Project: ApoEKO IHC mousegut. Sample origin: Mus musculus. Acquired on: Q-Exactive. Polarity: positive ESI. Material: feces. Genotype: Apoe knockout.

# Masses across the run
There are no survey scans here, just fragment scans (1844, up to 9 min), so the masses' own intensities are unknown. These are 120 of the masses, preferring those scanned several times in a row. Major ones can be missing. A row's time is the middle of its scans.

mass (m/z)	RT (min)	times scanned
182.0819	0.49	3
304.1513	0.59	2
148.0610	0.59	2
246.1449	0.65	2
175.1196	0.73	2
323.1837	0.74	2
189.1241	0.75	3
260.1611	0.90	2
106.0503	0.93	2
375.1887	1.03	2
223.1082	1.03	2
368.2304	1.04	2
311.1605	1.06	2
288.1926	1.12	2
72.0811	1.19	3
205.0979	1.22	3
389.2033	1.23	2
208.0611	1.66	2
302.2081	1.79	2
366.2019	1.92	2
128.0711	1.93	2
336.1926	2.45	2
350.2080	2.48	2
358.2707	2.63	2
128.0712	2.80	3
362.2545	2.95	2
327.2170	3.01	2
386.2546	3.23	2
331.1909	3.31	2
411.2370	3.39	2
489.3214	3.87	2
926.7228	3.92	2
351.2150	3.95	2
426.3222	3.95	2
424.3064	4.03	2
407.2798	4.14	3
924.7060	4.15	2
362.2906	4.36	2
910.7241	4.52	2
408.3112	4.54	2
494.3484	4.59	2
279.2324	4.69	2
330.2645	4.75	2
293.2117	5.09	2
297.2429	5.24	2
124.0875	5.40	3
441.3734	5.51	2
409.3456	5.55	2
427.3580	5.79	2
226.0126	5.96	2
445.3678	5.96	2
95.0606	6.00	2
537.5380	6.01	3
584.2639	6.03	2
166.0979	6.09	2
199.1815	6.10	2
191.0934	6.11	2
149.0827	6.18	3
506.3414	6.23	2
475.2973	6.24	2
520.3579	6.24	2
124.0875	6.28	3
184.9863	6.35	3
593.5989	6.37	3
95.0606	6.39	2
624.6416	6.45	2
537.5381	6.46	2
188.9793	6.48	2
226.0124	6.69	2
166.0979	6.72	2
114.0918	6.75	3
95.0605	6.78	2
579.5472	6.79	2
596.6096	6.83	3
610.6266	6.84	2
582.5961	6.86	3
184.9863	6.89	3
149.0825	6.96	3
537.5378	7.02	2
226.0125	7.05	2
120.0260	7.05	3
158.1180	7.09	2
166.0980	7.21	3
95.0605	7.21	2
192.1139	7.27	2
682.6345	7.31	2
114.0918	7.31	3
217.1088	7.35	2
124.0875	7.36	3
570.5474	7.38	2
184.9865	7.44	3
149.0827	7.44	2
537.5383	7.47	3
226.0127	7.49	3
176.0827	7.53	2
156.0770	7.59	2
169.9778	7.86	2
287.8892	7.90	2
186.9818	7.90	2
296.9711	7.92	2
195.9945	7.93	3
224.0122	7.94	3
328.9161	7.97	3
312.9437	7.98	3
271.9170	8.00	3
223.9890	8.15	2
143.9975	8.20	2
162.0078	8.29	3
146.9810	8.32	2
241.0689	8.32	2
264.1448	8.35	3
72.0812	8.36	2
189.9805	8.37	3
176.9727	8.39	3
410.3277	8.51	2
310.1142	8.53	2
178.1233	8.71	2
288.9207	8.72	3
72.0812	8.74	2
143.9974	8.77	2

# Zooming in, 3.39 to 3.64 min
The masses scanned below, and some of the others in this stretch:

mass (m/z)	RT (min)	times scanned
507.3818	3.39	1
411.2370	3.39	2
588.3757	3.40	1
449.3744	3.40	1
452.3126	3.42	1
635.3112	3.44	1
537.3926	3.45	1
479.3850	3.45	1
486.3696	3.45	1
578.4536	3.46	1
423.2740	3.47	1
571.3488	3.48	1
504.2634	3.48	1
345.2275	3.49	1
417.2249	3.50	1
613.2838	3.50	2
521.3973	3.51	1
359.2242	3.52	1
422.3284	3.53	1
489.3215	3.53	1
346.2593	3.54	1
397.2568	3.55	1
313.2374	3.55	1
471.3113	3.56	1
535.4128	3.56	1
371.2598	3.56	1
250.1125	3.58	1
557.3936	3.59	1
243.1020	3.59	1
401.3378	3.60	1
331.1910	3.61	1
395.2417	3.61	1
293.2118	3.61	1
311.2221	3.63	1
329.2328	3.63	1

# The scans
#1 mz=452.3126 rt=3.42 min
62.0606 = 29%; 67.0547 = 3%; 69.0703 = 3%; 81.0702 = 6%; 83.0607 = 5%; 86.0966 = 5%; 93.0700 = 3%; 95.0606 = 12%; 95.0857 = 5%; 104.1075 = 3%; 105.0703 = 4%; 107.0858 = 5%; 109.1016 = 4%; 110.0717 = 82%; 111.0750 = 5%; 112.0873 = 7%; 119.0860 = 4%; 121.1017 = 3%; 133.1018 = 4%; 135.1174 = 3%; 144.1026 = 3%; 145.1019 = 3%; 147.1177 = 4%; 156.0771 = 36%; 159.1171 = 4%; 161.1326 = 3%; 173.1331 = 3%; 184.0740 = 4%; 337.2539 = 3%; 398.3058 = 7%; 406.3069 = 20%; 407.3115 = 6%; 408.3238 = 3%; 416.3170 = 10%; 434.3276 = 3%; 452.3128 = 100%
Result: Likely formula C24H41N3O5 ([M+H]+, ion C24H42N3O5+).
Assigned peaks: 452.3128 = C24H42N3O5+ (precursor); 406.3069 = C23H40N3O3+; 159.1171 = C12H15+; 156.0771 = C6H10N3O2+; 147.1177 = C11H15+; 145.1019 = C11H13+; 135.1174 = C10H15+; 133.1018 = C10H13+; 121.1017 = C9H13+; 119.0860 = C9H11+; 112.0873 = C5H10N3+; 110.0717 = C5H8N3+; 109.1016 = C8H13+; 107.0858 = C8H11+; 105.0703 = C8H9+; 95.0857 = C7H11+; 95.0606 = C5H7N2+; 93.0700 = C7H9+; 86.0966 = C5H12N+; 83.0607 = C4H7N2+; 81.0702 = C6H9+; 67.0547 = C5H7+; 62.0606 = C2H8NO+
Ranked candidates for C24H41N3O5 [M+H]+: O=C(O)CCCCCCCCCCCCCCCCC(=O)NC(Cc1cnc[nH]1)C(=O)O (in silico), p=0.14; O=C(CCCCCCCC1OC1CCCCCCCCO)NC(Cc1cnc[nH]1)C(=O)O (in silico), p=0.05; something else, p=0.81

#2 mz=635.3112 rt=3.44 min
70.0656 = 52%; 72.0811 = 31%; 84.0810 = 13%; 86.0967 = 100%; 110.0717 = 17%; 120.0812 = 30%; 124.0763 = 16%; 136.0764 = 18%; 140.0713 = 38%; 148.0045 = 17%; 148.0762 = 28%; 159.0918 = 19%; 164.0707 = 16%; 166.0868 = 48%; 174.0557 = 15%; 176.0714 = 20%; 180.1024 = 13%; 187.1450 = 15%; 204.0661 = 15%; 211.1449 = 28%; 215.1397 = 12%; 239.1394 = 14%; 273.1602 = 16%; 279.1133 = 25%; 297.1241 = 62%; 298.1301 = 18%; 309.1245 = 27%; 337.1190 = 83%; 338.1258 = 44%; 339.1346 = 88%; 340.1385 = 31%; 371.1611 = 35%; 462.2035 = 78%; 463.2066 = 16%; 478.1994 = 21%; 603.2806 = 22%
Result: Likely formula C34H42N4O8 ([M+H]+, ion C34H43N4O8+). Likely class: Tetrapyrroles and derivatives.
Assigned peaks: 478.1994 = C26H28N3O6+; 462.2035 = C26H28N3O5+; 371.1611 = C20H23N2O5+; 339.1346 = C19H19N2O4+; 338.1258 = C16H20NO7+; 337.1190 = C19H17N2O4+; 309.1245 = C18H17N2O3+; 297.1241 = C17H17N2O3+; 279.1133 = C17H15N2O2+; 273.1602 = C16H21N2O2+; 239.1394 = C12H19N2O3+; 215.1397 = C10H19N2O3+; 211.1449 = C11H19N2O2+; 204.0661 = C11H10NO3+; 187.1450 = C9H19N2O2+; 180.1024 = C10H14NO2+; 176.0714 = C10H10NO2+; 174.0557 = C10H8NO2+; 166.0868 = C9H12NO2+; 164.0707 = C9H10NO2+; 159.0918 = C10H11N2+; 148.0762 = C9H10NO+; 140.0713 = C7H10NO2+; 136.0764 = C8H10NO+; 124.0763 = C7H10NO+; 120.0812 = C8H10N+; 110.0717 = C5H8N3+; 86.0967 = C5H12N+; 84.0810 = C5H10N+; 72.0811 = C4H10N+; 70.0656 = C4H8N+
Ranked candidates for C34H42N4O8 [M+H]+: CCC1=C(C)C(Cc2[nH]c(C3c4[nH]c(CC5NC(=O)C(C)=C5CCO)c(C)c4C(=O)C3C(=O)OC)c(CCC(=O)O)c2C)NC1=O (in silico), p=0.12; something else, p=0.88

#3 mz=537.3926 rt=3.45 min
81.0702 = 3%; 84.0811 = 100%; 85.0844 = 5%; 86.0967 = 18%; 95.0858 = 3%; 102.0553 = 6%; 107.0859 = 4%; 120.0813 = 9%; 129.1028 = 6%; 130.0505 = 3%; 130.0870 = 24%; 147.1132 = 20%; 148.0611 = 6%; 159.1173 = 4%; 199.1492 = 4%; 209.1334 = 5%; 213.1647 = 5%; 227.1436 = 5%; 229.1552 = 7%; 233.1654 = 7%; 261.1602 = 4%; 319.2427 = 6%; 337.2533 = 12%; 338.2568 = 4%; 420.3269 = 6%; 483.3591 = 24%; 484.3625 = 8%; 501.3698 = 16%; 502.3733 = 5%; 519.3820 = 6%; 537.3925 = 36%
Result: Formula C30H52N2O6, ion [M+H]+. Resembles Lys-CA (C(CCN)CC(NC(=O)CCC(C)C1CCC2C3C(O)CC4CC(O)CCC4(C)C3CC(O)C12C)C(=O)O) but not peak for peak; possibly an isomer. Could also be Lys-bMCA (CC(CCC(=O)NC(CCCCN)C(=O)O)C1CCC2C3C(O)C(O)C4CC(O)CCC4(C)C3CCC12C).
Assigned peaks: 537.3925 = C30H53N2O6+ (precursor); 519.3820 = C30H51N2O5+; 501.3698 = C30H49N2O4+; 483.3591 = C30H47N2O3+; 420.3269 = C29H42NO+; 229.1552 = C11H21N2O3+; 227.1436 = C16H19O+; 213.1647 = C16H21+; 209.1334 = C16H17+; 199.1492 = C15H19+; 159.1173 = C12H15+; 147.1132 = C6H15N2O2+; 130.0870 = C6H12NO2+; 129.1028 = C6H13N2O+; 107.0859 = C8H11+; 95.0858 = C7H11+; 86.0967 = C5H12N+; 84.0811 = C5H10N+

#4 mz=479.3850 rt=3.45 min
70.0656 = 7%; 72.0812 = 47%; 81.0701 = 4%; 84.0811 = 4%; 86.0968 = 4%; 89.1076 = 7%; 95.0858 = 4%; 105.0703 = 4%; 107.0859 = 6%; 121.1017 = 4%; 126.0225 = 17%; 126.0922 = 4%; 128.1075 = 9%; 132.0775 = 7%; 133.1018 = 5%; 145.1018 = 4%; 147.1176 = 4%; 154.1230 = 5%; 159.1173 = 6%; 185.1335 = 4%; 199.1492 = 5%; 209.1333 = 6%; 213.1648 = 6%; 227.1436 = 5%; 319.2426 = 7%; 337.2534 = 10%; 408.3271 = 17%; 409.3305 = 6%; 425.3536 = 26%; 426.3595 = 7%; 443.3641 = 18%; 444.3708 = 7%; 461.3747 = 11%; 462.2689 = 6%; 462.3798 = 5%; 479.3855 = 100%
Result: Level 3: C28H50N2O4 | [M+H]+ | Putrescine-CA or isomer | CC(CCC(=O)NCCCCN)C1CCC2C3C(O)CC4CC(O)CCC4(C)C3CC(O)C12C.
Assigned peaks: 479.3855 = C28H51N2O4+ (precursor); 461.3747 = C28H49N2O3+; 443.3641 = C28H47N2O2+; 425.3536 = C28H45N2O+; 408.3271 = C28H42NO+; 227.1436 = C16H19O+; 213.1648 = C16H21+; 209.1333 = C16H17+; 199.1492 = C15H19+; 185.1335 = C14H17+; 159.1173 = C12H15+; 154.1230 = C9H16NO+; 147.1176 = C11H15+; 145.1018 = C11H13+; 133.1018 = C10H13+; 128.1075 = C7H14NO+; 126.0922 = C7H12NO+; 107.0859 = C8H11+; 105.0703 = C8H9+; 95.0858 = C7H11+; 89.1076 = C4H13N2+; 72.0812 = C4H10N+

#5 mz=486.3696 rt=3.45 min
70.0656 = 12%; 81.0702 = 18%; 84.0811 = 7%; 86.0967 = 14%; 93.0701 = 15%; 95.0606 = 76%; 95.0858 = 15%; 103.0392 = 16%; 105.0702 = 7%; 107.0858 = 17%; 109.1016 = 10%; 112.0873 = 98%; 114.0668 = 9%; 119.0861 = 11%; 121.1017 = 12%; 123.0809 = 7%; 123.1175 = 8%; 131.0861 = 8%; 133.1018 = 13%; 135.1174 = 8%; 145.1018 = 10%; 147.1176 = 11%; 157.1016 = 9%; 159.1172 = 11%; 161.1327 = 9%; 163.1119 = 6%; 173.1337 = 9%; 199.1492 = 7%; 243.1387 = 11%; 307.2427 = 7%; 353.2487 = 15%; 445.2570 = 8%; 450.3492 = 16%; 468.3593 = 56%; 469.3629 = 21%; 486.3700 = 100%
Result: Likely formula C29H47N3O3 ([M+H]+, ion C29H48N3O3+). Likely class: Steroids and steroid derivatives.
Assigned peaks: 486.3700 = C29H48N3O3+ (precursor); 468.3593 = C29H46N3O2+; 450.3492 = C29H44N3O+; 353.2487 = C24H33O2+; 307.2427 = C23H31+; 243.1387 = C16H19O2+; 199.1492 = C15H19+; 173.1337 = C13H17+; 163.1119 = C11H15O+; 161.1327 = C12H17+; 159.1172 = C12H15+; 157.1016 = C12H13+; 147.1176 = C11H15+; 145.1018 = C11H13+; 135.1174 = C10H15+; 133.1018 = C10H13+; 131.0861 = C10H11+; 123.1175 = C9H15+; 123.0809 = C8H11O+; 121.1017 = C9H13+; 119.0861 = C9H11+; 114.0668 = C4H8N3O+; 112.0873 = C5H10N3+; 109.1016 = C8H13+; 107.0858 = C8H11+; 105.0702 = C8H9+; 103.0392 = C4H7O3+; 95.0858 = C7H11+; 95.0606 = C5H7N2+; 93.0701 = C7H9+; 86.0967 = C5H12N+; 84.0811 = C5H10N+; 81.0702 = C6H9+; 70.0656 = C4H8N+

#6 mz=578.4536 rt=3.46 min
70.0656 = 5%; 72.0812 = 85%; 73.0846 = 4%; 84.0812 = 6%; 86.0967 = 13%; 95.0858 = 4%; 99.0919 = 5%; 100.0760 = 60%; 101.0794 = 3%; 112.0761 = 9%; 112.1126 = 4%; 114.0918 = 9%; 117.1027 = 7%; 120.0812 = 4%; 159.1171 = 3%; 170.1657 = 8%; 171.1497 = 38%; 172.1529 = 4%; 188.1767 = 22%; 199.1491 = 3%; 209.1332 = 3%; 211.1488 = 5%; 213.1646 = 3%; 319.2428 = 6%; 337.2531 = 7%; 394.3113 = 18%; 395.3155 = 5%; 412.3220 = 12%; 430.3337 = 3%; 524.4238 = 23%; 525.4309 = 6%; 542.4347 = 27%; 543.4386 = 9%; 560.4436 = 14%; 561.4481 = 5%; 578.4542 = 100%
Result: Likely formula C33H59N3O5 ([M+H]+, ion C33H60N3O5+).
Assigned peaks: 578.4542 = C33H60N3O5+ (precursor); 560.4436 = C33H58N3O4+; 542.4347 = C33H56N3O3+; 524.4238 = C33H54N3O2+; 213.1646 = C16H21+; 211.1488 = C16H19+; 209.1332 = C16H17+; 188.1767 = C9H22N3O+; 171.1497 = C9H19N2O+; 170.1657 = C9H20N3+; 120.0812 = C8H10N+; 117.1027 = C5H13N2O+; 114.0918 = C6H12NO+; 112.1126 = C7H14N+; 112.0761 = C6H10NO+; 100.0760 = C5H10NO+; 99.0919 = C5H11N2+; 95.0858 = C7H11+; 86.0967 = C5H12N+; 84.0812 = C5H10N+; 72.0812 = C4H10N+; 70.0656 = C4H8N+
Ranked candidates for C33H59N3O5 [M+H]+: N-acetyl-spermidine-CA, CC(=O)NCCCCNCCCNC(=O)CCC(C)C1CCC2C3C(O)CC4CC(O)CCC4(C)C3CC(O)C12C, p=0.11; CC(=O)NCCCNCCCCNC(=O)CCC(C)C1CCC2C3C(O)CC4CC(O)CCC4(C)C3CC(O)C12C (in silico), p=0.09; CC(=O)NCCCCNCCCNC(=O)CCC(C)C1CCC2C3C(O)C(O)C4CC(O)CCC4(C)C3CCC12C, p=0.09; something else, p=0.71

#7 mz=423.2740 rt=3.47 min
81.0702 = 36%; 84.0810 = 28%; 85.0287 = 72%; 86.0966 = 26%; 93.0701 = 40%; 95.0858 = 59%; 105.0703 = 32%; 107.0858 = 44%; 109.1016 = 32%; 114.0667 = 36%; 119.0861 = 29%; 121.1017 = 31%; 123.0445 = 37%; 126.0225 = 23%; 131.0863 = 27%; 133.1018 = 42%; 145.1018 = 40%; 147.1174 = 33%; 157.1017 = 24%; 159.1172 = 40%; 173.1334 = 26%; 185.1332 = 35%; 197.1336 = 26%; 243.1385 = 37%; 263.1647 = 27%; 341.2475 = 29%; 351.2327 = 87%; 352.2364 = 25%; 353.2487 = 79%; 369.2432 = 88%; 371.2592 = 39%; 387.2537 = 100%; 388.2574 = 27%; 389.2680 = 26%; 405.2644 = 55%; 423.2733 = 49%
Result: Formula only (level 4): ion C24H39O6+; adduct uncertain.
Assigned peaks: 423.2733 = C24H39O6+ (precursor); 405.2644 = C24H37O5+; 387.2537 = C24H35O4+; 369.2432 = C24H33O3+; 351.2327 = C24H31O2+; 341.2475 = C23H33O2+; 263.1647 = C16H23O3+; 197.1336 = C15H17+; 185.1332 = C14H17+; 173.1334 = C13H17+; 159.1172 = C12H15+; 157.1017 = C12H13+; 147.1174 = C11H15+; 145.1018 = C11H13+; 133.1018 = C10H13+; 131.0863 = C10H11+; 123.0445 = C7H7O2+; 121.1017 = C9H13+; 119.0861 = C9H11+; 109.1016 = C8H13+; 107.0858 = C8H11+; 105.0703 = C8H9+; 95.0858 = C7H11+; 93.0701 = C7H9+; 85.0287 = C4H5O2+; 81.0702 = C6H9+

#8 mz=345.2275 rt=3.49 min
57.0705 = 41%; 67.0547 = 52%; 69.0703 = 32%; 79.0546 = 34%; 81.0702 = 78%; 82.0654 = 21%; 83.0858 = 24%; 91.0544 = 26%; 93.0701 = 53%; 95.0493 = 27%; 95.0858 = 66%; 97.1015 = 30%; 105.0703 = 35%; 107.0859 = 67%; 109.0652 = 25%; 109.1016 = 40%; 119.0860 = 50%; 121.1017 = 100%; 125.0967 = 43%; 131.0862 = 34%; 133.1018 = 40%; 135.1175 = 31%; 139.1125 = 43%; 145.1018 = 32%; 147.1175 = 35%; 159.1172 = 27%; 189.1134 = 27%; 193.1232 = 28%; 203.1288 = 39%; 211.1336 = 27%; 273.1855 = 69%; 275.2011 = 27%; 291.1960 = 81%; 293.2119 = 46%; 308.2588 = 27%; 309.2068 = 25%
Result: Likely formula C18H32O6 ([M+H]+, ion C18H33O6+).
Assigned peaks: 309.2068 = C18H29O4+; 291.1960 = C18H27O3+; 273.1855 = C18H25O2+; 211.1336 = C12H19O3+; 203.1288 = C10H19O4+; 189.1134 = C9H17O4+; 159.1172 = C12H15+; 147.1175 = C11H15+; 145.1018 = C11H13+; 139.1125 = C9H15O+; 135.1175 = C10H15+; 133.1018 = C10H13+; 131.0862 = C10H11+; 125.0967 = C8H13O+; 121.1017 = C9H13+; 119.0860 = C9H11+; 109.1016 = C8H13+; 109.0652 = C7H9O+; 107.0859 = C8H11+; 105.0703 = C8H9+; 97.1015 = C7H13+; 95.0858 = C7H11+; 95.0493 = C6H7O+; 93.0701 = C7H9+; 91.0544 = C7H7+; 83.0858 = C6H11+; 81.0702 = C6H9+; 79.0546 = C6H7+; 69.0703 = C5H9+; 67.0547 = C5H7+; 57.0705 = C4H9+
Ranked candidates for C18H32O6 [M+H]+: delta14-9-PhytoF, CCC(O)C=CC(O)C1CC(O)C(CCCCCCCC(=O)O)O1, p=0.13; FA 18:2+4O, CCC(O)C1CC(O)C(C=CC(O)CCCCCCCC(=O)O)O1, p=0.08; delta10-13-PhytoF, CCC1OC(C(O)C=CC(O)CCCCCCCC(=O)O)CC1O, p=0.06; delta14-10-PhytoF, CCC(O)C=CC1OC(C(O)CCCCCCCC(=O)O)CC1O, p=0.04; something else, p=0.69

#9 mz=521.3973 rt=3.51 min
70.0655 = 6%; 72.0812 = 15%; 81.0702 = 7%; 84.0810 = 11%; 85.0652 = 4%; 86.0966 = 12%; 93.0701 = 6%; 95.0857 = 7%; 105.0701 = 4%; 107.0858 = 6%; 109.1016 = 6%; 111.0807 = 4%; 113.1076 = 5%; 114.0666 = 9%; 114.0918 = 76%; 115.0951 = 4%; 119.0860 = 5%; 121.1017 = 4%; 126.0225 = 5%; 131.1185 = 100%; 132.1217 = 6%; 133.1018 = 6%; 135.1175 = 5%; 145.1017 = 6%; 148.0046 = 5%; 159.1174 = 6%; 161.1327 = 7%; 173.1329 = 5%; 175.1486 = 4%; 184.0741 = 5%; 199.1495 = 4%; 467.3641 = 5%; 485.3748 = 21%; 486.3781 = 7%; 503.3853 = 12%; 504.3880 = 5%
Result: Likely formula C30H52N2O5 ([M+H]+, ion C30H53N2O5+). Likely class: Steroids and steroid derivatives.
Assigned peaks: 503.3853 = C30H51N2O4+; 485.3748 = C30H49N2O3+; 467.3641 = C30H47N2O2+; 199.1495 = C15H19+; 175.1486 = C13H19+; 173.1329 = C13H17+; 161.1327 = C12H17+; 159.1174 = C12H15+; 145.1017 = C11H13+; 135.1175 = C10H15+; 133.1018 = C10H13+; 131.1185 = C6H15N2O+; 121.1017 = C9H13+; 119.0860 = C9H11+; 114.0918 = C6H12NO+; 113.1076 = C6H13N2+; 111.0807 = C7H11O+; 109.1016 = C8H13+; 107.0858 = C8H11+; 105.0701 = C8H9+; 95.0857 = C7H11+; 93.0701 = C7H9+; 86.0966 = C5H12N+; 85.0652 = C5H9O+; 84.0810 = C5H10N+; 81.0702 = C6H9+; 72.0812 = C4H10N+; 70.0655 = C4H8N+

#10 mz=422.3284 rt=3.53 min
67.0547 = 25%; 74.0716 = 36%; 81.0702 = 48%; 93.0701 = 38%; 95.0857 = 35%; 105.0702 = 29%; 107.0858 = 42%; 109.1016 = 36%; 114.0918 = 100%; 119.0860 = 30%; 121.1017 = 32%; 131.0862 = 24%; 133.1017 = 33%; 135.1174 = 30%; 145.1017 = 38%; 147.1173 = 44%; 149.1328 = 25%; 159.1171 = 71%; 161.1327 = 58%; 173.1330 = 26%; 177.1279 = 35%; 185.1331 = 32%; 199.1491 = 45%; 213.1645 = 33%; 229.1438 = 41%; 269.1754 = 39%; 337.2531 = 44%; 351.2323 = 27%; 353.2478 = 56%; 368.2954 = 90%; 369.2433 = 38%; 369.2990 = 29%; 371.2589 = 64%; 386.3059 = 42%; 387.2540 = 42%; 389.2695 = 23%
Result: Tentative composition C25H44NO4+.
Assigned peaks: 386.3059 = C25H40NO2+; 368.2954 = C25H38NO+; 337.2531 = C24H33O+; 269.1754 = C15H25O4+; 229.1438 = C12H21O4+; 213.1645 = C16H21+; 199.1491 = C15H19+; 185.1331 = C14H17+; 177.1279 = C12H17O+; 173.1330 = C13H17+; 161.1327 = C12H17+; 159.1171 = C12H15+; 149.1328 = C11H17+; 147.1173 = C11H15+; 145.1017 = C11H13+; 135.1174 = C10H15+; 133.1017 = C10H13+; 131.0862 = C10H11+; 121.1017 = C9H13+; 119.0860 = C9H11+; 114.0918 = C6H12NO+; 109.1016 = C8H13+; 107.0858 = C8H11+; 105.0702 = C8H9+; 95.0857 = C7H11+; 93.0701 = C7H9+; 81.0702 = C6H9+; 67.0547 = C5H7+

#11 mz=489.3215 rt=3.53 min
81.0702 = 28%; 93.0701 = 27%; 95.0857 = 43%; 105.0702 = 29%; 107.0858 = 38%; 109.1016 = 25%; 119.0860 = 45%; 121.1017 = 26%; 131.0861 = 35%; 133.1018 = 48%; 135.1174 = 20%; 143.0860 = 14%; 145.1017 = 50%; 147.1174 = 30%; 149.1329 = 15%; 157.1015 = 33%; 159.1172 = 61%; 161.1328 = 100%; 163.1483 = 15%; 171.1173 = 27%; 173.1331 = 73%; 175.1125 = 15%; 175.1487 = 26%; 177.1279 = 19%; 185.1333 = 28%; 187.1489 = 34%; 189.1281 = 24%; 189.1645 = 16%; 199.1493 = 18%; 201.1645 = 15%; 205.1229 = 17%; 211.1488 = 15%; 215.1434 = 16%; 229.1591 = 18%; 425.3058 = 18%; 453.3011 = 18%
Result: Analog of Bridgesigenin A (CC1(CO)CC2C3=CCC4C5(C)CCC(O)C(C)(C)C5CCC4(C)C3(C)C3CC2(CC1O)C(=O)O3); mass difference +1.9793, +O -CH2. That gives C29H44O6 ([M+H]+). The formula is firmer than the structure.
Assigned peaks: 425.3058 = C28H41O3+; 229.1591 = C16H21O+; 215.1434 = C15H19O+; 205.1229 = C13H17O2+; 201.1645 = C15H21+; 199.1493 = C15H19+; 189.1645 = C14H21+; 189.1281 = C13H17O+; 187.1489 = C14H19+; 185.1333 = C14H17+; 177.1279 = C12H17O+; 175.1487 = C13H19+; 175.1125 = C12H15O+; 173.1331 = C13H17+; 171.1173 = C13H15+; 163.1483 = C12H19+; 161.1328 = C12H17+; 159.1172 = C12H15+; 157.1015 = C12H13+; 149.1329 = C11H17+; 147.1174 = C11H15+; 145.1017 = C11H13+; 143.0860 = C11H11+; 135.1174 = C10H15+; 133.1018 = C10H13+; 131.0861 = C10H11+; 121.1017 = C9H13+; 119.0860 = C9H11+; 109.1016 = C8H13+; 107.0858 = C8H11+; 105.0702 = C8H9+

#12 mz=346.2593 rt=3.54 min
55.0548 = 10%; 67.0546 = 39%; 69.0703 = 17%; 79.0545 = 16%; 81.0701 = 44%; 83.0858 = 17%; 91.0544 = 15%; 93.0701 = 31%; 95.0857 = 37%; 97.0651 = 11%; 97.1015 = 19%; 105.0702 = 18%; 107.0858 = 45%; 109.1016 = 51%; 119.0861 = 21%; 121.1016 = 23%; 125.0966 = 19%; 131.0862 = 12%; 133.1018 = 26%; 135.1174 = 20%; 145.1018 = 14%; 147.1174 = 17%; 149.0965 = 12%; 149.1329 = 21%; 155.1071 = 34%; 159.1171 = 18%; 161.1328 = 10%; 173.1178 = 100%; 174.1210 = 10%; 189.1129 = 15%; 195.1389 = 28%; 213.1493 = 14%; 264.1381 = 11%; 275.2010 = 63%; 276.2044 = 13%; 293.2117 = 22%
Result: Likely formula C18H32O5 ([M+NH4]+, ion C18H36NO5+). Likely class: Fatty Acyls.
Assigned peaks: 293.2117 = C18H29O3+; 275.2010 = C18H27O2+; 213.1493 = C12H21O3+; 189.1129 = C9H17O4+; 173.1178 = C9H17O3+; 161.1328 = C12H17+; 159.1171 = C12H15+; 155.1071 = C9H15O2+; 149.1329 = C11H17+; 149.0965 = C10H13O+; 147.1174 = C11H15+; 145.1018 = C11H13+; 135.1174 = C10H15+; 133.1018 = C10H13+; 131.0862 = C10H11+; 125.0966 = C8H13O+; 121.1016 = C9H13+; 119.0861 = C9H11+; 109.1016 = C8H13+; 107.0858 = C8H11+; 105.0702 = C8H9+; 97.1015 = C7H13+; 97.0651 = C6H9O+; 95.0857 = C7H11+; 93.0701 = C7H9+; 91.0544 = C7H7+; 83.0858 = C6H11+; 81.0701 = C6H9+; 79.0545 = C6H7+; 69.0703 = C5H9+; 67.0546 = C5H7+; 55.0548 = C4H7+

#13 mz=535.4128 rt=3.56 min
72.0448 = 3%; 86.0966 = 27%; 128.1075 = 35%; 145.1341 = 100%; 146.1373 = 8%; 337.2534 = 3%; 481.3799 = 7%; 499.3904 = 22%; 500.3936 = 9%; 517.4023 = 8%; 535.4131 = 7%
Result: Likely formula C31H54N2O5 ([M+H]+, ion C31H55N2O5+).
Assigned peaks: 535.4131 = C31H55N2O5+ (precursor); 517.4023 = C31H53N2O4+; 499.3904 = C31H51N2O3+; 481.3799 = C31H49N2O2+; 145.1341 = C7H17N2O+; 128.1075 = C7H14NO+; 86.0966 = C5H12N+
Ranked candidates for C31H54N2O5 [M+H]+: CC(=O)NCCCCCNC(=O)CCC(C)C1CCC2C3C(O)C(O)C4CC(O)CCC4(C)C3CCC12C (in silico), p=0.20; something else, p=0.80

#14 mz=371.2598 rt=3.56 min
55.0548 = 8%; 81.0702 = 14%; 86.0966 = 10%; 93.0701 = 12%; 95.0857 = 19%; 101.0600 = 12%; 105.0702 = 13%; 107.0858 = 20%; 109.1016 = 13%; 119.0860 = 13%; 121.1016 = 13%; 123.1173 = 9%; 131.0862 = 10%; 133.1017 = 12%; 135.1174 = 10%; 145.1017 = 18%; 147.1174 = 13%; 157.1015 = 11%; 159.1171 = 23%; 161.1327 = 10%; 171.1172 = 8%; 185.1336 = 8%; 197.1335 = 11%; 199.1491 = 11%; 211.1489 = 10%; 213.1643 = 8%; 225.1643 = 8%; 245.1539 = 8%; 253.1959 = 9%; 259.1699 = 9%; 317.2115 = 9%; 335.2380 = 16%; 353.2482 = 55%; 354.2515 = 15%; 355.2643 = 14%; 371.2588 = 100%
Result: Level 4: C24H35O3+.
Assigned peaks: 371.2588 = C24H35O3+ (precursor); 353.2482 = C24H33O2+; 335.2380 = C24H31O+; 317.2115 = C20H29O3+; 259.1699 = C17H23O2+; 253.1959 = C19H25+; 245.1539 = C16H21O2+; 225.1643 = C17H21+; 213.1643 = C16H21+; 211.1489 = C16H19+; 199.1491 = C15H19+; 197.1335 = C15H17+; 185.1336 = C14H17+; 171.1172 = C13H15+; 161.1327 = C12H17+; 159.1171 = C12H15+; 157.1015 = C12H13+; 147.1174 = C11H15+; 145.1017 = C11H13+; 135.1174 = C10H15+; 133.1017 = C10H13+; 131.0862 = C10H11+; 123.1173 = C9H15+; 121.1016 = C9H13+; 119.0860 = C9H11+; 109.1016 = C8H13+; 107.0858 = C8H11+; 105.0702 = C8H9+; 101.0600 = C5H9O2+; 95.0857 = C7H11+; 93.0701 = C7H9+; 81.0702 = C6H9+; 55.0548 = C4H7+

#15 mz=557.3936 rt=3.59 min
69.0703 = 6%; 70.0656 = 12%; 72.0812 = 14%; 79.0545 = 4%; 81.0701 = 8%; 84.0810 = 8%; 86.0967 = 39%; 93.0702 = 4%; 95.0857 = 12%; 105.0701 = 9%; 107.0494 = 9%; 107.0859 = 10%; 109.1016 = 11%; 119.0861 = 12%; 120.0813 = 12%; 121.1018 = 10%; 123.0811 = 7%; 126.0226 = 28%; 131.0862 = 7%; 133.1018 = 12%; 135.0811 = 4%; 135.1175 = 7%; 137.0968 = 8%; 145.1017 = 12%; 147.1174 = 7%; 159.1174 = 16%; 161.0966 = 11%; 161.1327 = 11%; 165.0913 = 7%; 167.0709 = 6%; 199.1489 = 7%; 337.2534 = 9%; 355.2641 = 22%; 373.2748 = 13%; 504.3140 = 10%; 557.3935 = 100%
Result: Elutes with scan 13, and together they fit one molecule, C31H54N2O5, as [M+H]+ there and [M+Na]+ here. So this ion is probably C31H54N2NaO5+.
Assigned peaks: 557.3935 = C31H54N2NaO5+ (precursor); 373.2748 = C24H37O3+; 355.2641 = C24H35O2+; 199.1489 = C15H19+; 167.0709 = C9H11O3+; 165.0913 = C10H13O2+; 161.1327 = C12H17+; 161.0966 = C11H13O+; 159.1174 = C12H15+; 147.1174 = C11H15+; 145.1017 = C11H13+; 137.0968 = C9H13O+; 135.1175 = C10H15+; 135.0811 = C9H11O+; 133.1018 = C10H13+; 131.0862 = C10H11+; 123.0811 = C8H11O+; 121.1018 = C9H13+; 120.0813 = C8H10N+; 119.0861 = C9H11+; 109.1016 = C8H13+; 107.0859 = C8H11+; 107.0494 = C7H7O+; 105.0701 = C8H9+; 95.0857 = C7H11+; 93.0702 = C7H9+; 86.0967 = C5H12N+; 84.0810 = C5H10N+; 81.0701 = C6H9+; 79.0545 = C6H7+; 72.0812 = C4H10N+; 70.0656 = C4H8N+; 69.0703 = C5H9+

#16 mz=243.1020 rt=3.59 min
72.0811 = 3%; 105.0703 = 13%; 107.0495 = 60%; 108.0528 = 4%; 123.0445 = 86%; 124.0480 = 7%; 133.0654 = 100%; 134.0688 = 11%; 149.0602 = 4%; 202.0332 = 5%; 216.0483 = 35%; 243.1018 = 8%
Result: Putatively Equol (C15H14O3, [M+H]+): c12ccc(O)cc1OCC(c1ccc(O)cc1)C2.
Assigned peaks: 243.1018 = C15H15O3+ (precursor); 149.0602 = C9H9O2+ (*C1COc2cc(O)ccc2C1); 133.0654 = C9H9O+; 123.0445 = C7H7O2+; 107.0495 = C7H7O+ hydroxybenzyl; 105.0703 = C8H9+

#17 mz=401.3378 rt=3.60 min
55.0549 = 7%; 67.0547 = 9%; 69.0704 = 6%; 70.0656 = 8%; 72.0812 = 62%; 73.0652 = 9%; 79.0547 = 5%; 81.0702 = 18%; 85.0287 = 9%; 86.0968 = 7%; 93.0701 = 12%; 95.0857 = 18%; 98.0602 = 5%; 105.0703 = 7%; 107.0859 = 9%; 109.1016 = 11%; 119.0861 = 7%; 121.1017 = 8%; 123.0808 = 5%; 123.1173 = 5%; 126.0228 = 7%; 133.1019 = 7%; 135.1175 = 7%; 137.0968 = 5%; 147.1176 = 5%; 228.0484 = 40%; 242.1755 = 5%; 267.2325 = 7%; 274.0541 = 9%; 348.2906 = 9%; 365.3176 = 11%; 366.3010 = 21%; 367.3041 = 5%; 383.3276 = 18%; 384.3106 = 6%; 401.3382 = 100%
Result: Likely formula C22H44N2O4 ([M+H]+, ion C22H45N2O4+).
Assigned peaks: 401.3382 = C22H45N2O4+ (precursor); 383.3276 = C22H43N2O3+; 366.3010 = C22H40NO3+; 365.3176 = C22H41N2O2+; 348.2906 = C22H38NO2+; 267.2325 = C17H31O2+; 242.1755 = C13H24NO3+; 147.1176 = C11H15+; 137.0968 = C9H13O+; 135.1175 = C10H15+; 133.1019 = C10H13+; 123.1173 = C9H15+; 123.0808 = C8H11O+; 121.1017 = C9H13+; 119.0861 = C9H11+; 109.1016 = C8H13+; 107.0859 = C8H11+; 105.0703 = C8H9+; 98.0602 = C5H8NO+; 95.0857 = C7H11+; 93.0701 = C7H9+; 86.0968 = C5H12N+; 85.0287 = C4H5O2+; 81.0702 = C6H9+; 79.0547 = C6H7+; 73.0652 = C4H9O+; 72.0812 = C4H10N+; 70.0656 = C4H8N+; 69.0704 = C5H9+; 67.0547 = C5H7+; 55.0549 = C4H7+

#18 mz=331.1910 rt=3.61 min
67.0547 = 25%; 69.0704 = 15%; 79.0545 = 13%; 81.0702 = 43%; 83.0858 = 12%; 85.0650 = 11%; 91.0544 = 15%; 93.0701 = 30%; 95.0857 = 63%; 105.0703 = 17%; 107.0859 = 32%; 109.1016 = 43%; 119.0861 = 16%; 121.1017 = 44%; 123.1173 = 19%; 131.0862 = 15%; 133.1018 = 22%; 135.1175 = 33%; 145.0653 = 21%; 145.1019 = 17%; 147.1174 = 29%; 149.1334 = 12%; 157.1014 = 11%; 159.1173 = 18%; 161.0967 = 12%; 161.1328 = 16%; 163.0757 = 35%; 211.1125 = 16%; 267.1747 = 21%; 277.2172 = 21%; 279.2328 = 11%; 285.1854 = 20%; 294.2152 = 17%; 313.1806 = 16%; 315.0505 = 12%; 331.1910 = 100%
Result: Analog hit: 7-ethenyl-1,4a,7-trimethyl-6-oxo-2,3,4,8,8a,9,10,10a-octahydrophenanthrene-1-carboxylic acid | C=CC1(C)CC2CCC3C(C)(C(=O)O)CCCC3(C)C2=CC1=O | [M+H]+ | delta +13.9793 | +O -H2. Formula C20H26O4, [M+H]+. The scaffold is a hypothesis.
Assigned peaks: 331.1910 = C20H27O4+ (precursor); 285.1854 = C19H25O2+; 267.1747 = C19H23O+; 211.1125 = C15H15O+; 163.0757 = C10H11O2+; 161.1328 = C12H17+; 161.0967 = C11H13O+; 159.1173 = C12H15+; 157.1014 = C12H13+; 149.1334 = C11H17+; 147.1174 = C11H15+; 145.1019 = C11H13+; 145.0653 = C10H9O+; 135.1175 = C10H15+; 133.1018 = C10H13+; 131.0862 = C10H11+; 123.1173 = C9H15+; 121.1017 = C9H13+; 119.0861 = C9H11+; 109.1016 = C8H13+; 107.0859 = C8H11+; 105.0703 = C8H9+; 95.0857 = C7H11+; 93.0701 = C7H9+; 91.0544 = C7H7+; 81.0702 = C6H9+; 79.0545 = C6H7+; 69.0704 = C5H9+; 67.0547 = C5H7+

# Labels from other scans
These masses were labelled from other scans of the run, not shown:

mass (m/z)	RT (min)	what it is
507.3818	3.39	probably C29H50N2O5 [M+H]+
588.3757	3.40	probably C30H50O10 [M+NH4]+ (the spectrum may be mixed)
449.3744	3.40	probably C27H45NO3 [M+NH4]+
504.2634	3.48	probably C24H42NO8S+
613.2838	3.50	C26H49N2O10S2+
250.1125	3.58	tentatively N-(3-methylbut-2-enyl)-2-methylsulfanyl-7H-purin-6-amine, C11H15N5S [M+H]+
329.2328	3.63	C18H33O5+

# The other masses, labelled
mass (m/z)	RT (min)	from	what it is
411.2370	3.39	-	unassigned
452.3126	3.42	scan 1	probably C24H41N3O5 [M+H]+
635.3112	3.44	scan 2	probably C34H42N4O8 [M+H]+
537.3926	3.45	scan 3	tentatively Lys-CA or an isomer, C30H52N2O6 [M+H]+
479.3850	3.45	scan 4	tentatively Putrescine-CA or an isomer, C28H50N2O4 [M+H]+
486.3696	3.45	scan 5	probably C29H47N3O3 [M+H]+
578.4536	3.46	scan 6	probably C33H59N3O5 [M+H]+
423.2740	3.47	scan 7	C24H39O6+
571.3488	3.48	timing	probably [M+H]+ of the molecule that gives 588.3757 (C30H50O10)
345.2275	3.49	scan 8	probably C18H32O6 [M+H]+
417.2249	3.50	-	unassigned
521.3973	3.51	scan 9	probably C30H52N2O5 [M+H]+
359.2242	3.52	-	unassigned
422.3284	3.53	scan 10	tentatively C25H44NO4+
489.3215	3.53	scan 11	probably C29H44O6 [M+H]+
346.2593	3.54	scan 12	probably C18H32O5 [M+NH4]+
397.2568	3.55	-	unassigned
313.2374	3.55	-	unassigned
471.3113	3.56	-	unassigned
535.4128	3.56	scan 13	probably C31H54N2O5 [M+H]+
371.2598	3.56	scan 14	C24H35O3+
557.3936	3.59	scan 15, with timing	probably [M+Na]+ of the molecule that gives 535.4128 (C31H54N2O5)
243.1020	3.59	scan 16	putatively Equol, C15H14O3 [M+H]+
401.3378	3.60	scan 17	probably C22H44N2O4 [M+H]+
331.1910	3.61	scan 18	probably C20H26O4 [M+H]+
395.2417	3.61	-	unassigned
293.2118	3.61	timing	probably [M+H-2H2O]+ of the molecule that gives 346.2593 (C18H32O5)
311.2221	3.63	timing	probably [M+H-H2O]+ of the molecule that gives 346.2593 (C18H32O5)

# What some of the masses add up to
- At 3.40 min, 2 masses probably come from one molecule, C30H50O10: 588.3757 [M+NH4]+ and 571.3488 [M+H]+.
- At 3.54 min, 3 masses probably come from one molecule, C18H32O5: 346.2593 [M+NH4]+, 311.2221 [M+H-H2O]+ and 293.2118 [M+H-2H2O]+.
- At 3.56 min, 2 masses probably come from one molecule, C31H54N2O5: 535.4128 [M+H]+ and 557.3936 [M+Na]+.